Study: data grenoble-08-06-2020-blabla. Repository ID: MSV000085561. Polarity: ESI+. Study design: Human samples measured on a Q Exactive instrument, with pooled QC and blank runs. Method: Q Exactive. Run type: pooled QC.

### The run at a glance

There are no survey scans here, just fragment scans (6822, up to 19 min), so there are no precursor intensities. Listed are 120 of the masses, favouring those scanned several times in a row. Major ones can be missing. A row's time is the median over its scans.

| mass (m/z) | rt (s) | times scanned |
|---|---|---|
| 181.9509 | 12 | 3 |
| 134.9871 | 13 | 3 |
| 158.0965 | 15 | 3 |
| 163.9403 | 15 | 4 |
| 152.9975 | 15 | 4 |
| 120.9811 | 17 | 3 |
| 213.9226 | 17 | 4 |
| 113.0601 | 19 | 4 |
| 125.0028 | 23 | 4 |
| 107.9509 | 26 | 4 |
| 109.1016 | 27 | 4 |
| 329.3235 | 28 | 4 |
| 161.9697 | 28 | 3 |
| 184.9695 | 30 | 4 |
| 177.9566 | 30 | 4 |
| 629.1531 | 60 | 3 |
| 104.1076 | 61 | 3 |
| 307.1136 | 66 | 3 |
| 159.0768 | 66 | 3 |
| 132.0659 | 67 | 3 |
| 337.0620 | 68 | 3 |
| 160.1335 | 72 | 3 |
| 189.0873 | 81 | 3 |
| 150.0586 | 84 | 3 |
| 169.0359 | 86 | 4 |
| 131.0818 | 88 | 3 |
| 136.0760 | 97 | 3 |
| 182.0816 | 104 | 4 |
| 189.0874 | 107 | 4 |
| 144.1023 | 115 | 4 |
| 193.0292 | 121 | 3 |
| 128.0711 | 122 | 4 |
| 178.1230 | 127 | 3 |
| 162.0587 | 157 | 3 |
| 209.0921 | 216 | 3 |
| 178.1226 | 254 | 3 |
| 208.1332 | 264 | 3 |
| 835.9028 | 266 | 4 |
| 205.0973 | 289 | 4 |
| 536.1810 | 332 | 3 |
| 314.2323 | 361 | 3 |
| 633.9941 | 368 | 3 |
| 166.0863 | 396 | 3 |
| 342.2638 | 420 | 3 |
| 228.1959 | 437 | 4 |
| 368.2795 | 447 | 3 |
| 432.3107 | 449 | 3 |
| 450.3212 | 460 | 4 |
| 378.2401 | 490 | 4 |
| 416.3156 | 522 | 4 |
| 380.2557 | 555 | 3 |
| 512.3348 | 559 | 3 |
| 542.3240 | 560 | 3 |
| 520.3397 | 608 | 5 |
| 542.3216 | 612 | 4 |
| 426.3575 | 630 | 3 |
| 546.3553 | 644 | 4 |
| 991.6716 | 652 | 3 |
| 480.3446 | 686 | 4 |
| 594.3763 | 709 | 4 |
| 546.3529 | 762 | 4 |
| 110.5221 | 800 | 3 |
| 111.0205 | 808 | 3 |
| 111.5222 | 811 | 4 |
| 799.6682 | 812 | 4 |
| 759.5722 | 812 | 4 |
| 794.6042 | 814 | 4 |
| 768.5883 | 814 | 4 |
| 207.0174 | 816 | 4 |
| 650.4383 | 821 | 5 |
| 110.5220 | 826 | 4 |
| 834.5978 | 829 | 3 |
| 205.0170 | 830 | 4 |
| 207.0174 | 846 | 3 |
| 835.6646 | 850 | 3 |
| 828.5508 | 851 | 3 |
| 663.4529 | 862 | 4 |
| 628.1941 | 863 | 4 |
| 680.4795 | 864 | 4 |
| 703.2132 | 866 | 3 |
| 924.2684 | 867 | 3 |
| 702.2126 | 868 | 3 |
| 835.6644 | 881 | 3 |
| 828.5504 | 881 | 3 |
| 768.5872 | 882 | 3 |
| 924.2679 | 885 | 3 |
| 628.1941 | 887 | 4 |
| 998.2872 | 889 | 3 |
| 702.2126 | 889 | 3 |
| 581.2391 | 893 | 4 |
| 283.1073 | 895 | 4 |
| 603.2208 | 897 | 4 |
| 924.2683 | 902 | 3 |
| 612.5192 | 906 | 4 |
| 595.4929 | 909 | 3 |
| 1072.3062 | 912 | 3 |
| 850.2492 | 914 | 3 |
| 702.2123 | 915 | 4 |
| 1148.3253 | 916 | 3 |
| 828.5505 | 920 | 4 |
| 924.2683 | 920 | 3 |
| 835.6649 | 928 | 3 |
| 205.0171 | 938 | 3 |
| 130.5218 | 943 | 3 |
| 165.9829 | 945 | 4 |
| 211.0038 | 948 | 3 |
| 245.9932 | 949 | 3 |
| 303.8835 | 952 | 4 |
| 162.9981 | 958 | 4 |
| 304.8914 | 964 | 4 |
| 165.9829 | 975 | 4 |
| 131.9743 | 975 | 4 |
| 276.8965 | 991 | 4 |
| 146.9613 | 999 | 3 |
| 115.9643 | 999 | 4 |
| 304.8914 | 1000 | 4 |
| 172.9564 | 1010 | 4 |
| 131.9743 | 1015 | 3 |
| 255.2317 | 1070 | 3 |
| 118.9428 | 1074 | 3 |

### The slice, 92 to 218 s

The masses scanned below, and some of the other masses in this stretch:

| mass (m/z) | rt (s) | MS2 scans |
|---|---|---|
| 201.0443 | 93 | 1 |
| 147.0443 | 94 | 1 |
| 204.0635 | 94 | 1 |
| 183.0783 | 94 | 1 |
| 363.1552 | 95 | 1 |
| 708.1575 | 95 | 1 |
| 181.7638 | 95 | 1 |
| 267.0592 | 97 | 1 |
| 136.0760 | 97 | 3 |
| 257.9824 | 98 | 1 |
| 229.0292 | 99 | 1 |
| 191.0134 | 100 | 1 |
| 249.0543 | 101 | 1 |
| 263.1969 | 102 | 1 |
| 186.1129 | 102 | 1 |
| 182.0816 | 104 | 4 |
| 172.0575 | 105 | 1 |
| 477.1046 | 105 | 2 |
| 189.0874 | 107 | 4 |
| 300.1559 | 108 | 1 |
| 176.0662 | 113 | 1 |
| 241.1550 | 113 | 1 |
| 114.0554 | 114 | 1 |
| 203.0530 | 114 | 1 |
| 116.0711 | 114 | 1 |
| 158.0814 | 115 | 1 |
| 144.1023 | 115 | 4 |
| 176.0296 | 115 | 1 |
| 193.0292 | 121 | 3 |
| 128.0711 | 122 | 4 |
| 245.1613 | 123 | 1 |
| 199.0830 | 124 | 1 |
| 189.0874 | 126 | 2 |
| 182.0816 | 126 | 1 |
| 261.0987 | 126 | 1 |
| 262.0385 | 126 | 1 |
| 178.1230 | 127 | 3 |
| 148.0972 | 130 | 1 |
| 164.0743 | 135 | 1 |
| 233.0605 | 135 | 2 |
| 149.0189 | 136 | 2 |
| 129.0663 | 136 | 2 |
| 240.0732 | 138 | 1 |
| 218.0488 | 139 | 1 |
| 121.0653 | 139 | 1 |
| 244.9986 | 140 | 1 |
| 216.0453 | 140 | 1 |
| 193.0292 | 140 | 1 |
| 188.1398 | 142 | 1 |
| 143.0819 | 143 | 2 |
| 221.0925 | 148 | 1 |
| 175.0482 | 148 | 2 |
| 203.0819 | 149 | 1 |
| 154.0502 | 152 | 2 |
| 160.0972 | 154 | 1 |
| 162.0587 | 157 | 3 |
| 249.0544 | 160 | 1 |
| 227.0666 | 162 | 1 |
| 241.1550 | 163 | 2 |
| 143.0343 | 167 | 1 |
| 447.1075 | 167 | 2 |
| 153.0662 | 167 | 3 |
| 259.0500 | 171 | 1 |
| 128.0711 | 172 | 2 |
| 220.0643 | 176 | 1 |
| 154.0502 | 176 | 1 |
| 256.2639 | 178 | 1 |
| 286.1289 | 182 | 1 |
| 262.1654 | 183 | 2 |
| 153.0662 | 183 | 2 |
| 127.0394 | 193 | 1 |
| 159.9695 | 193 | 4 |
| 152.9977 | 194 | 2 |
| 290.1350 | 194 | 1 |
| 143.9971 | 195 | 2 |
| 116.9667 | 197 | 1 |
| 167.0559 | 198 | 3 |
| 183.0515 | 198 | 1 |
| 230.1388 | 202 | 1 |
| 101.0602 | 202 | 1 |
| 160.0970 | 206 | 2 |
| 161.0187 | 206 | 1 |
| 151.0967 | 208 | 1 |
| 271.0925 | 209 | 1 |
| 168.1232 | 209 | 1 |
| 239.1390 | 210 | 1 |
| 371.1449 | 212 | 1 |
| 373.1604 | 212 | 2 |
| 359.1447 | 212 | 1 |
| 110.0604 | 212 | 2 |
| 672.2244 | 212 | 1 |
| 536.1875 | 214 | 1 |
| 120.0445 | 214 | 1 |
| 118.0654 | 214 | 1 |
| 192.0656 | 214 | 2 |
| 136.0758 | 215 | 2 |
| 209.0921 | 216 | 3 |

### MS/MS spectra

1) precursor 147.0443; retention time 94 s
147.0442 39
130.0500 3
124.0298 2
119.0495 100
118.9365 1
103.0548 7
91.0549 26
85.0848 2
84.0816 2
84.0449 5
Composition C9H7O2+; not identified further. May be an in-source fragment.
Peaks:
91.0549 = C7H7+ (C2O2 lost)
103.0548 = C8H7+ (CO2 lost)
119.0495 = C8H7O+ (CO lost)
147.0442 = C9H7O2+ (precursor)

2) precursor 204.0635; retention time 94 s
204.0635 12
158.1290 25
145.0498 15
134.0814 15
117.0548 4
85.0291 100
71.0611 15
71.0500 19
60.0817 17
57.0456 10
[M+Na]+ of C9H11NO3, probably Tyrosine, NC(Cc1ccc(O)cc1)C(=O)O. Likely class: Carboxylic acids and derivatives. Another ion of the same compound would help confirm this.
Peaks:
71.0500 = C4H7O+
85.0291 = C4H5O2+
145.0498 = C7H8NNaO+•
204.0635 = C9H11NNaO3+ (precursor)

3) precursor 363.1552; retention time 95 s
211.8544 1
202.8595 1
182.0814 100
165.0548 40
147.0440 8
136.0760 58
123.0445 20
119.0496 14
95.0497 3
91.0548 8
Comes out with scan 2, and together they fit one molecule, C9H11NO3, as [M+Na]+ there and [2M+H]+ here. That would make the ion C18H23N2O6+.
Peaks:
91.0548 = C7H7+
119.0496 = C8H7O+
123.0445 = C7H7O2+
136.0760 = C8H10NO+
147.0440 = C9H7O2+
165.0548 = C9H9O3+
182.0814 = C9H12NO3+

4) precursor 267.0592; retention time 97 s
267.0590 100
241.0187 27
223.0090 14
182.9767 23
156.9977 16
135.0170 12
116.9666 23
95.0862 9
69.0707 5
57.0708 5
Neutral losses: C5H8O4 to 135.0170.

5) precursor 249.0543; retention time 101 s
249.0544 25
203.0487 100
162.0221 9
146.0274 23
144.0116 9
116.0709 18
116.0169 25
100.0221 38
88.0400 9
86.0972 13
C8H13N2O5S+; most likely C8H12N2O5S as [M+H]+. No structure assigned. Likely class: Carboxylic acids and derivatives.
Possible structures for C8H12N2O5S [M+H]+ (probability):
CC1(C(=O)O)NC(C(=O)NCC(=O)O)CS1 (in silico) (0.17)
O=C(O)CNC(=O)C1CSCC(C(=O)O)N1 (in silico) (0.03)
other (0.80)
Peaks:
86.0972 = C5H12N+
88.0400 = C3H6NO2+
100.0221 = C4H6NS+
116.0169 = C4H6NOS+
116.0709 = C5H10NO2+
144.0116 = C5H6NO2S+
146.0274 = C5H8NO2S+
162.0221 = C5H8NO3S+ (C3H5NO2 lost)
203.0487 = C7H11N2O3S+ (CH2O2 lost)
249.0544 = C8H13N2O5S+ (precursor)

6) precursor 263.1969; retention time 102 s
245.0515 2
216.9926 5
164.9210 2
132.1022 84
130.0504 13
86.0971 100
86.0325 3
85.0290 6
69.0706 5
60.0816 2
Composition C12H27N2O4+; not identified further. Likely class: Carboxylic acids and derivatives.
Peaks:
69.0706 = C5H9+
85.0290 = C4H5O2+
86.0971 = C5H12N+
130.0504 = C5H8NO3+
132.1022 = C6H14NO2+

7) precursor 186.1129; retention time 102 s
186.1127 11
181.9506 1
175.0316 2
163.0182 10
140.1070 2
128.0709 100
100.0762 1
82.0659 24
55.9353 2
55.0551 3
C9H16NO3+; most likely C9H15NO3 as [M+H]+. No structure assigned. Likely class: Carboxylic acids and derivatives.
Peaks:
82.0659 = C5H8N+
128.0709 = C6H10NO2+ (C3H6O lost)
186.1127 = C9H16NO3+ (precursor)

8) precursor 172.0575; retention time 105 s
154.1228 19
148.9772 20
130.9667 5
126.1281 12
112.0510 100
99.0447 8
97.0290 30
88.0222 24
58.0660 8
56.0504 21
Fragments with one fitting formula: 99.0447 C5H7O2+, 97.0290 C5H5O2+.

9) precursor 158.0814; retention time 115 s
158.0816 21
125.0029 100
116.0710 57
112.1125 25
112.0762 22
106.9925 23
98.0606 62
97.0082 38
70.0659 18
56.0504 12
Composition C7H12NO3+; not identified further.

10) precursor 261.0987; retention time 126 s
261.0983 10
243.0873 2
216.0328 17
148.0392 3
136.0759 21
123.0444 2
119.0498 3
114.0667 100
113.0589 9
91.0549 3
C12H13N4O3+; most likely C12H12N4O3 as [M+H]+. No structure assigned.
Possible structures for C12H12N4O3 [M+H]+ (probability):
CN1C(N)=NC(=O)C1C1(O)C(=O)Nc2ccccc21 (0.36)
other (0.64)
Peaks:
114.0667 = C4H8N3O+
136.0759 = C8H10NO+
261.0983 = C12H13N4O3+ (precursor)

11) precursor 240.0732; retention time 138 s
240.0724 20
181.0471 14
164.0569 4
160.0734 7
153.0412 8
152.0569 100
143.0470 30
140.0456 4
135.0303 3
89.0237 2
[M+H]+ of C8H9N5O4; best candidate, uncertain: 9-Carboxymethoxymethylguanine, Nc1nc2c(ncn2COCC(=O)O)c(=O)[nH]1. Likely class: Imidazopyrimidines.
Possible structures for C8H9N5O4 [M+H]+ (probability):
9-Carboxymethoxymethylguanine, Nc1nc2c(ncn2COCC(=O)O)c(=O)[nH]1 (0.63)
other (0.37)
Peaks:
152.0569 = C5H6N5O+ (C3H4O3 lost)
153.0412 = C5H5N4O2+ (C3H5NO2 lost)
240.0724 = C8H10N5O4+ (precursor)

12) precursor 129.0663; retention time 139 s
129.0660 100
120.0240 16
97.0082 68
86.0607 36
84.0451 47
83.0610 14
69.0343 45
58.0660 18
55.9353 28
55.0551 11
[M+H]+ of C5H8N2O2; best candidate, uncertain: 5,6-dihydro thymine, CC1CNC(=O)NC1=O.
Possible structures (probability):
5,6-dihydro thymine, CC1CNC(=O)NC1=O as [M+H]+ (0.64)
beta-Ureidoisobutyric acid, CC(CNC(N)=O)C(=O)O as [M+H-H2O]+ (0.19)
other (0.17)
Peaks:
55.0551 = C4H7+ (CH2N2O2 lost)
58.0660 = C3H8N+ (C2HNO2 lost)
69.0343 = C4H5O+ (CH4N2O lost)
83.0610 = C4H7N2+ (CH2O2 lost)
84.0451 = C4H6NO+ (CH3NO lost)
86.0607 = C4H8NO+ (HNCO lost)
129.0660 = C5H9N2O2+ (precursor)

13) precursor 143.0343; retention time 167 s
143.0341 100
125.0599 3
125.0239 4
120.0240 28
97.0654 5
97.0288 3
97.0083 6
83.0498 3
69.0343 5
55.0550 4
Neutral losses: H2O to 125.0239, CH2O2 to 97.0288, C2H2O3 to 69.0343. Fragments with one fitting formula: 125.0239 C6H5O3+, 97.0288 C5H5O2+, 83.0498 C5H7O+, 69.0343 C4H5O+.

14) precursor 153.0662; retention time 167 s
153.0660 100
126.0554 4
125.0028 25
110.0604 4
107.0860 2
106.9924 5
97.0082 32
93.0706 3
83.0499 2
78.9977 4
Composition C7H9N2O2+; not identified further.

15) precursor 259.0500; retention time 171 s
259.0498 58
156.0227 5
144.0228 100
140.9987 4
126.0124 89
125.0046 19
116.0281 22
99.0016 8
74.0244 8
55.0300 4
C8H11N4O4S+; most likely C8H10N4O4S as [M+H]+. No structure assigned.
Possible structures for C8H10N4O4S [M+H]+ (probability):
CON=C(C(=O)NCC(=O)O)c1csc(N)n1 (in silico) (0.20)
Nc1nc(C(C=O)=NOCC(N)C(=O)O)cs1 (0.04)
other (0.76)
Peaks:
74.0244 = C2H4NO2+
99.0016 = C3H3N2S+
116.0281 = C3H6N3S+
125.0046 = C4H3N3S+•
126.0124 = C4H4N3S+
144.0228 = C4H6N3OS+
156.0227 = C5H6N3OS+
259.0498 = C8H11N4O4S+ (precursor)

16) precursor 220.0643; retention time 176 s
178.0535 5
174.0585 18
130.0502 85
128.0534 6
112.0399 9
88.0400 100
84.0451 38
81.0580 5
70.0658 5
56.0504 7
C8H14NO4S+; most likely C8H13NO4S as [M+H]+. No structure assigned. Likely class: Carboxylic acids and derivatives.
Possible structures for C8H13NO4S [M+H]+ (probability):
N-acetylalliin, C=CCS(=O)CC(NC(C)=O)C(=O)O (0.13)
other (0.87)
Peaks:
56.0504 = C3H6N+
70.0658 = C4H8N+
84.0451 = C4H6NO+
88.0400 = C3H6NO2+
112.0399 = C5H6NO2+
128.0534 = C6H10NS+ (C2H4O4 lost)
130.0502 = C5H8NO3+ (C3H6OS lost)
174.0585 = C7H12NO2S+ (CH2O2 lost)
178.0535 = C6H12NO3S+ (C2H2O lost)

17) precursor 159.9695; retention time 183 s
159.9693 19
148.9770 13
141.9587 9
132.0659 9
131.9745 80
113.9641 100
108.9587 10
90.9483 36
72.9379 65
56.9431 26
Likely inorganic or metal-containing ion.

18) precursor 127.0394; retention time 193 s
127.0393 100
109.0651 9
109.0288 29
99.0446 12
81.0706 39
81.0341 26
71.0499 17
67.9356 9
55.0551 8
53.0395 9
Composition C6H7O3+; not identified further.
Peaks:
53.0395 = C4H5+ (C2H2O3 lost)
55.0551 = C4H7+ (C2O3 lost)
71.0499 = C4H7O+ (C2O2 lost)
81.0341 = C5H5O+ (CH2O2 lost)
99.0446 = C5H7O2+ (CO lost)
109.0288 = C6H5O2+ (H2O lost)
127.0393 = C6H7O3+ (precursor)

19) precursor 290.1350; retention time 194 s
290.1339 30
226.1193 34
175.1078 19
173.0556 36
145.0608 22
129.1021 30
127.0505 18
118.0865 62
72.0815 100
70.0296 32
C11H20N3O6+; most likely C11H19N3O6 as [M+H]+. No structure assigned.
Possible structures for C11H19N3O6 [M+H]+ (probability):
Asp-Gly-Val, CC(C)C(NC(=O)CNC(=O)C(N)CC(=O)O)C(=O)O (0.14)
CC(C)C(NC(=O)CNC(=O)CC(N)C(=O)O)C(=O)O (in silico) (0.04)
other (0.82)
Peaks:
70.0296 = C3H4NO+
72.0815 = C4H10N+
118.0865 = C5H12NO2+
127.0505 = C5H7N2O2+
129.1021 = C6H13N2O+
145.0608 = C5H9N2O3+
173.0556 = C6H9N2O4+
175.1078 = C7H15N2O3+
226.1193 = C10H16N3O3+ (CH2O2 + H2O lost)
290.1339 = C11H20N3O6+ (precursor)

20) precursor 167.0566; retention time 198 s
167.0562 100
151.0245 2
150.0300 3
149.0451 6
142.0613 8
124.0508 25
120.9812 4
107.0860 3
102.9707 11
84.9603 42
C6H7N4O2+; most likely C6H6N4O2 as [M+H]+. No structure assigned.

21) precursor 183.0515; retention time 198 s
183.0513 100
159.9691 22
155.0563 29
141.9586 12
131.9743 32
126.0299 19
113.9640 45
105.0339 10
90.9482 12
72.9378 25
Tentative composition C6H7N4O3+.

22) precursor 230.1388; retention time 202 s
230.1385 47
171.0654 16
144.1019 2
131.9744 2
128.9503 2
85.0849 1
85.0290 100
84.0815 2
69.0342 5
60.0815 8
[M+H]+ of CAR 4:1, C11H19NO4 (rule-based lipid annotation).
Peaks:
60.0815 = C3H10N+
69.0342 = C4H5O+
85.0290 = C4H5O2+
171.0654 = C8H11O4+ (C3H9N lost)
230.1385 = C11H20NO4+ (precursor)

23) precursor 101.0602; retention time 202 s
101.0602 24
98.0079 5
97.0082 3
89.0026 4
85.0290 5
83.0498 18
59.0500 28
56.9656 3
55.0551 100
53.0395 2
C5H9O2+; most likely C5H8O2 as [M+H]+. No structure assigned. Likely class: Lactones.
Possible structures for C5H8O2 [M+H]+ (probability):
5-valerolactone, O=C1CCCCO1 (0.47)
pent-2-enoic acid, CCC=CC(=O)O (0.09)
4-ethyloxetan-2-one, CCC1CC(=O)O1 (0.05)
other (0.39)
Peaks:
55.0551 = C4H7+ (CH2O2 lost)
59.0500 = C3H7O+ (C2H2O lost)
83.0498 = C5H7O+ (H2O lost)
85.0290 = C4H5O2+ (CH4 lost)
101.0602 = C5H9O2+ (precursor)

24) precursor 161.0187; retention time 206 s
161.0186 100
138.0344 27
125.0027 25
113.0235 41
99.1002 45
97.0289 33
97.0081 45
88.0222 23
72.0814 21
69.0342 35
No confident match or formula.

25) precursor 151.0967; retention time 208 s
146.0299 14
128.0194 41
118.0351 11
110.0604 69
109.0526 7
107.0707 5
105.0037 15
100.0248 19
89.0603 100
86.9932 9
[M+H]+ of C6H14O4, probably Triethylene glycol, OCCOCCOCCO. Much of the strong signal is not assigned to this ion.

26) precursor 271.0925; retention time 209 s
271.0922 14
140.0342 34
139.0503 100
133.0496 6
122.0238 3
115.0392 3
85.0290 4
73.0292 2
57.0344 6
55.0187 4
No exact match. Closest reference: 5-Methyluridine, Cc1cn(C2OC(CO)C(O)C2O)c(=O)[nH]c1=O ([M+H]+ 259.0925), shifted by +12.0000 (+C). Likely C11H14N2O6, observed as [M+H]+. The link is tentative.
Peaks:
55.0187 = C3H3O+
57.0344 = C3H5O+
73.0292 = C3H5O2+
85.0290 = C4H5O2+
115.0392 = C5H7O3+
122.0238 = C6H4NO2+
133.0496 = C5H9O4+
139.0503 = C6H7N2O2+
271.0922 = C11H15N2O6+ (precursor)

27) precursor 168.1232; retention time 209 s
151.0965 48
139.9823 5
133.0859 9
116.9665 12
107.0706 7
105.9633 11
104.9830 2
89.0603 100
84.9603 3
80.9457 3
Comes out with scan 25, and the two masses fit one molecule, C6H14O4, as [M+H]+ there and [M+NH4]+ here. That would make the ion C6H18NO4+.
Possible structures for C6H14O4 [M+NH4]+ (probability):
Triethylene glycol, OCCOCCOCCO (0.55)
other (0.45)
Peaks:
89.0603 = C4H9O2+
107.0706 = C4H11O3+ (C2H7NO lost)
133.0859 = C6H13O3+ (H2O + NH3 lost)
151.0965 = C6H15O4+ (NH3 lost)

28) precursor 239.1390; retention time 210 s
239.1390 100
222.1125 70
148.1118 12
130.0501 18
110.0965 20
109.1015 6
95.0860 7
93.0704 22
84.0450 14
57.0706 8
Composition C12H19N2O3+; not identified further. Likely class: Carboxylic acids and derivatives.
Peaks:
57.0706 = C4H9+
84.0450 = C4H6NO+
93.0704 = C7H9+
95.0860 = C7H11+
109.1015 = C8H13+
110.0965 = C7H12N+
130.0501 = C5H8NO3+
148.1118 = C10H14N+ (C2H5NO3 lost)
222.1125 = C12H16NO3+ (NH3 lost)
239.1390 = C12H19N2O3+ (precursor)

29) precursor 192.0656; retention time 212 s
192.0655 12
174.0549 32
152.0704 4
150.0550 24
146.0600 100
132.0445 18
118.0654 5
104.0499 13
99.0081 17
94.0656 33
Composition C10H10NO3+; not identified further.
Peaks:
94.0656 = C6H8N+ (C4H2O3 lost)
99.0081 = C4H3O3+ (C6H7N lost)
104.0499 = C7H6N+ (C3H4O3 lost)
118.0654 = C8H8N+ (C2H2O3 lost)
132.0445 = C8H6NO+ (C2H4O2 lost)
146.0600 = C9H8NO+ (CH2O2 lost)
150.0550 = C8H8NO2+ (C2H2O lost)
174.0549 = C10H8NO2+ (H2O lost)
192.0655 = C10H10NO3+ (precursor)

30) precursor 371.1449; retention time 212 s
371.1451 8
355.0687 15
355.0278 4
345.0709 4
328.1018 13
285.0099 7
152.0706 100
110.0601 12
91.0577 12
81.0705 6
Fragments with one fitting formula: 110.0601 C6H8NO+, 81.0705 C6H9+. Formula candidates: C16H23N2O8+ 0.25.

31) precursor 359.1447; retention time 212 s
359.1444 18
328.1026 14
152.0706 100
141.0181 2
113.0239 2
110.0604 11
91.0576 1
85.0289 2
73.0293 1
Tentative composition C15H23N2O8+.
Possible structures for C15H19NO8 [M+NH4]+ (probability):
COC(=O)C1OC(Oc2ccc(NC(C)=O)cc2)C(O)C(O)C1O (in silico) (0.08)
COC1C(C(=O)O)OC(Oc2ccc(NC(C)=O)cc2)C(O)C1O (in silico) (0.03)
other (0.89)
Peaks:
110.0604 = C6H8NO+
152.0706 = C8H10NO2+
328.1026 = C14H18NO8+ (CH5N lost)
359.1444 = C15H23N2O8+ (precursor)

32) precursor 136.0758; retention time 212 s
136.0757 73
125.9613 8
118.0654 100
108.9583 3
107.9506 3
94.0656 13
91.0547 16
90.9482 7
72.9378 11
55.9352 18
Composition C8H10NO+; not identified further. A better scan would help confirm this.
Peaks:
91.0547 = C7H7+ (CH3NO lost)
94.0656 = C6H8N+ (C2H2O lost)
118.0654 = C8H8N+ (H2O lost)
136.0757 = C8H10NO+ (precursor)

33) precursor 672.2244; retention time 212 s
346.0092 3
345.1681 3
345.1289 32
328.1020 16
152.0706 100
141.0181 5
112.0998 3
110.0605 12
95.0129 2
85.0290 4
Composition C28H38N3O16+; not identified further. Another ion of the same compound would help confirm this.
Peaks:
85.0290 = C4H5O2+
110.0605 = C6H8NO+
141.0181 = C6H5O4+
152.0706 = C8H10NO2+
345.1289 = C26H17O+

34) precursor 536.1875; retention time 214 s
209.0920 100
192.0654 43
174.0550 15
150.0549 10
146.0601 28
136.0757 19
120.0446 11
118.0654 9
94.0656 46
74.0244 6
Fragments with one fitting formula: 146.0601 C9H8NO+, 136.0757 C8H10NO+, 118.0654 C8H8N+, 94.0656 C6H8N+, 74.0244 C2H4NO2+. Commonly read as 136.0757 (tyrosine immonium), though other structures fit.

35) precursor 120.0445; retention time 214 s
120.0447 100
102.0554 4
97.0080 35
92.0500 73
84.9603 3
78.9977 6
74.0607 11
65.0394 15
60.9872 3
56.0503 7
Composition C7H6NO+; not identified further. May be an in-source fragment.
Peaks:
65.0394 = C5H5+ (C2HNO lost)
92.0500 = C6H6N+ (CO lost)
120.0447 = C7H6NO+ (precursor)

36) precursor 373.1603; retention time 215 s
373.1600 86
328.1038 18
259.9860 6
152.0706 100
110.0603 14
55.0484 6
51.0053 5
Neutral losses: C2H7N to 328.1038. Formula candidates: C16H25N2O8+ 0.55. If right, neutral C16H24N2O8, [M+H]+. Under C16H25N2O8+: peaks explained: 328.1038 C14H18NO8+, 152.0706 C8H10NO2+, 110.0603 C6H8NO+.

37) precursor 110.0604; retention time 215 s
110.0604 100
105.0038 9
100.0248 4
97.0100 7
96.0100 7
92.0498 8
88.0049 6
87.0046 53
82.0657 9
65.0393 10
Tentative composition C6H8NO+.

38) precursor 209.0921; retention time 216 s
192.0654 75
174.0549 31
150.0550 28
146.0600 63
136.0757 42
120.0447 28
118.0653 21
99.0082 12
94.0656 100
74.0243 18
Neutral formula C10H12N2O3 ([M+H]+); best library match Kynurenine, SMILES c1cccc(C(=O)CC(N)C(=O)O)c1N. Class: Organic oxygen compounds > Organooxygen compounds.
Peaks:
74.0243 = C2H4NO2+
94.0656 = C6H8N+ (*c1ccccc1N)
99.0082 = C4H3O3+
118.0653 = C8H8N+ (C2H5NO3 lost)
120.0447 = C7H6NO+ (*C(=O)c1ccccc1N)
136.0757 = C8H10NO+ (*CC(=O)c1ccccc1N)
146.0600 = C9H8NO+ (CH5NO2 lost)
150.0550 = C8H8NO2+ (C2H5NO lost)
174.0549 = C10H8NO2+ (H2O + NH3 lost)
192.0654 = C10H10NO3+ (NH3 lost)

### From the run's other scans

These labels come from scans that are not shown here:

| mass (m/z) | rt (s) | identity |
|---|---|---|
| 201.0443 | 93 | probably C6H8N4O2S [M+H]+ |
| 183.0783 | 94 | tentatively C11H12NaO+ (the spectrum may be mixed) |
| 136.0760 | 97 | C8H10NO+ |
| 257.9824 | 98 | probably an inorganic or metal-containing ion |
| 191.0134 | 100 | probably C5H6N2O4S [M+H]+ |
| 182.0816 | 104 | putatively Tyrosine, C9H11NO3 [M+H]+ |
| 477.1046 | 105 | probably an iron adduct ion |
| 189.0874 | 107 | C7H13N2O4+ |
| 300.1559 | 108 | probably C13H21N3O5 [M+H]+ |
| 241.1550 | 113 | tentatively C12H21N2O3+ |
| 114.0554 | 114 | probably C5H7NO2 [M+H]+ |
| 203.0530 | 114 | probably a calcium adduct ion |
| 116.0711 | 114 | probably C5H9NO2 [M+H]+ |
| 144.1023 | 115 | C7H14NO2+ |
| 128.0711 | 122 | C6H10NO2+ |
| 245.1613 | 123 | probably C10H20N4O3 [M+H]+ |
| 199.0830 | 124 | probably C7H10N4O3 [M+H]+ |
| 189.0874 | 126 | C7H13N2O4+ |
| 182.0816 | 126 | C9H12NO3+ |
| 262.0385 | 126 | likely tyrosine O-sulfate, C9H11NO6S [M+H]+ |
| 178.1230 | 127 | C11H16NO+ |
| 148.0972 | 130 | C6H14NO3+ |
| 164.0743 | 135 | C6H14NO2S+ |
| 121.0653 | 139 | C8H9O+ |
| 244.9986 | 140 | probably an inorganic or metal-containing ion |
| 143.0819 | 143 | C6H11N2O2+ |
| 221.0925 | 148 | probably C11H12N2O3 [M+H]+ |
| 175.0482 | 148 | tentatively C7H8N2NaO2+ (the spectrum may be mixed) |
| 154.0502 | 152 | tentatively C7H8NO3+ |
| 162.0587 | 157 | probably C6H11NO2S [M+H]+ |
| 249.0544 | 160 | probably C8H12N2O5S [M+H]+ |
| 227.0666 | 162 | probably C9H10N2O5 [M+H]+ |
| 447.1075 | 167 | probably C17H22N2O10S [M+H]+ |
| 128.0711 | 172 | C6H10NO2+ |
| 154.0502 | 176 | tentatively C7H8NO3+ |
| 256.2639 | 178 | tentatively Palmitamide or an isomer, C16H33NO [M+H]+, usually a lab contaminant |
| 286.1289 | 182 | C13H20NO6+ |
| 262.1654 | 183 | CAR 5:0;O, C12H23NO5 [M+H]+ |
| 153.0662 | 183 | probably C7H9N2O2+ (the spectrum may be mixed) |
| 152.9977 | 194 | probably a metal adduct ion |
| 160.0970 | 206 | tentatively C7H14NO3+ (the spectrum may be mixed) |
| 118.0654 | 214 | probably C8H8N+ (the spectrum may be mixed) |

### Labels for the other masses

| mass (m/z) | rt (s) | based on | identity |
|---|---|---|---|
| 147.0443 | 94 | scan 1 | C9H7O2+ |
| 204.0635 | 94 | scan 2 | likely Tyrosine, C9H11NO3 [M+Na]+ |
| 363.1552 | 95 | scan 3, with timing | probably [2M+H]+ of the molecule that gives 204.0635 (likely Tyrosine) |
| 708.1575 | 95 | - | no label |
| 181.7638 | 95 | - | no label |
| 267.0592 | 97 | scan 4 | no label |
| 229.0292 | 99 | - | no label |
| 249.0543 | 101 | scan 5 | probably C8H12N2O5S [M+H]+ |
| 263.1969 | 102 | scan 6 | C12H27N2O4+ |
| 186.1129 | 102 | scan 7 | probably C9H15NO3 [M+H]+ |
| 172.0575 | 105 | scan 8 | no label |
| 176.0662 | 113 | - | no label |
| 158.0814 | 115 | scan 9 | probably C7H12NO3+ |
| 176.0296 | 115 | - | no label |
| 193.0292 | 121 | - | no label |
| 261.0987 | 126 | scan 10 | probably C12H12N4O3 [M+H]+ |
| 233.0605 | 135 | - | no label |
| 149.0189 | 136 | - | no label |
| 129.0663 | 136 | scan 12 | tentatively 5,6-dihydro thymine, C5H8N2O2 [M+H]+ |
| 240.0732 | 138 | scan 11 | tentatively 9-Carboxymethoxymethylguanine, C8H9N5O4 [M+H]+ |
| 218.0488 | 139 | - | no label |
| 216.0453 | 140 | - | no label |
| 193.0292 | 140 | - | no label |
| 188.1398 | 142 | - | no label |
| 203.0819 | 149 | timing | probably [M+H-H2O]+ of the molecule that gives 221.0925 (C11H12N2O3) |
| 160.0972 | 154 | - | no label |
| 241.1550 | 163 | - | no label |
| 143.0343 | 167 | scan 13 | no label |
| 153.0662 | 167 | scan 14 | probably C7H9N2O2+ |
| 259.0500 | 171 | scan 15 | probably C8H10N4O4S [M+H]+ |
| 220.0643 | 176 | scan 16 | probably C8H13NO4S [M+H]+ |
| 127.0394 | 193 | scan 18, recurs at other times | C6H7O3+ (perhaps background, or a peak's tail) |
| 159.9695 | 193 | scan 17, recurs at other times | probably an inorganic or metal-containing ion (perhaps background, or a peak's tail) |
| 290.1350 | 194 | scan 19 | probably C11H19N3O6 [M+H]+ |
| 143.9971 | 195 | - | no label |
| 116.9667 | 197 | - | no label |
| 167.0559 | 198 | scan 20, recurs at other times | probably C6H6N4O2 [M+H]+ (perhaps background, or a peak's tail) |
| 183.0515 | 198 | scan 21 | tentatively C6H7N4O3+ |
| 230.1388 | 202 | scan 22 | CAR 4:1, C11H19NO4 [M+H]+ |
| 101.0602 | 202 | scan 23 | probably C5H8O2 [M+H]+ |
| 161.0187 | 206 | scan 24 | no label |
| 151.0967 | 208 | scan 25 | likely Triethylene glycol, C6H14O4 [M+H]+ (the spectrum may be mixed), usually a lab contaminant |
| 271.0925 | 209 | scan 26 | probably C11H14N2O6 [M+H]+ |
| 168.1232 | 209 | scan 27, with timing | probably [M+NH4]+ of the molecule that gives 151.0967 (likely Triethylene glycol), usually a lab contaminant |
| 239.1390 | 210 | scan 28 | C12H19N2O3+ |
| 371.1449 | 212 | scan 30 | no label |
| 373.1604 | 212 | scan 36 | no label |
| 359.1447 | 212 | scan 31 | tentatively C15H23N2O8+ |
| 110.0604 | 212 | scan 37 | tentatively C6H8NO+ |
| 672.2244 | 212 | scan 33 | probably C28H38N3O16+ |
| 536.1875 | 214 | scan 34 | no label |
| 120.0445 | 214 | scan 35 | C7H6NO+ |
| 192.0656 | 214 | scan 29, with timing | probably [M+H-NH3]+ of the molecule that gives 209.0921 (putatively Kynurenine) |
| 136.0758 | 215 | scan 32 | probably C8H10NO+ |
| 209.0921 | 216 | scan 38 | putatively Kynurenine, C10H12N2O3 [M+H]+ |

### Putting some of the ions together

- At 94 s, 2 masses probably come from one molecule, likely Tyrosine (C9H11NO3): 204.0635 [M+Na]+ and 363.1552 [2M+H]+.
- At 148 s, 2 masses probably come from one molecule, C11H12N2O3: 221.0925 [M+H]+ and 203.0819 [M+H-H2O]+.
- At 208 s, 2 masses probably come from one molecule, likely Triethylene glycol (C6H14O4), usually a lab contaminant: 151.0967 [M+H]+ and 168.1232 [M+NH4]+.
- At 216 s, 2 masses probably come from one molecule, putatively Kynurenine (C10H12N2O3): 209.0921 [M+H]+ and 192.0656 [M+H-NH3]+.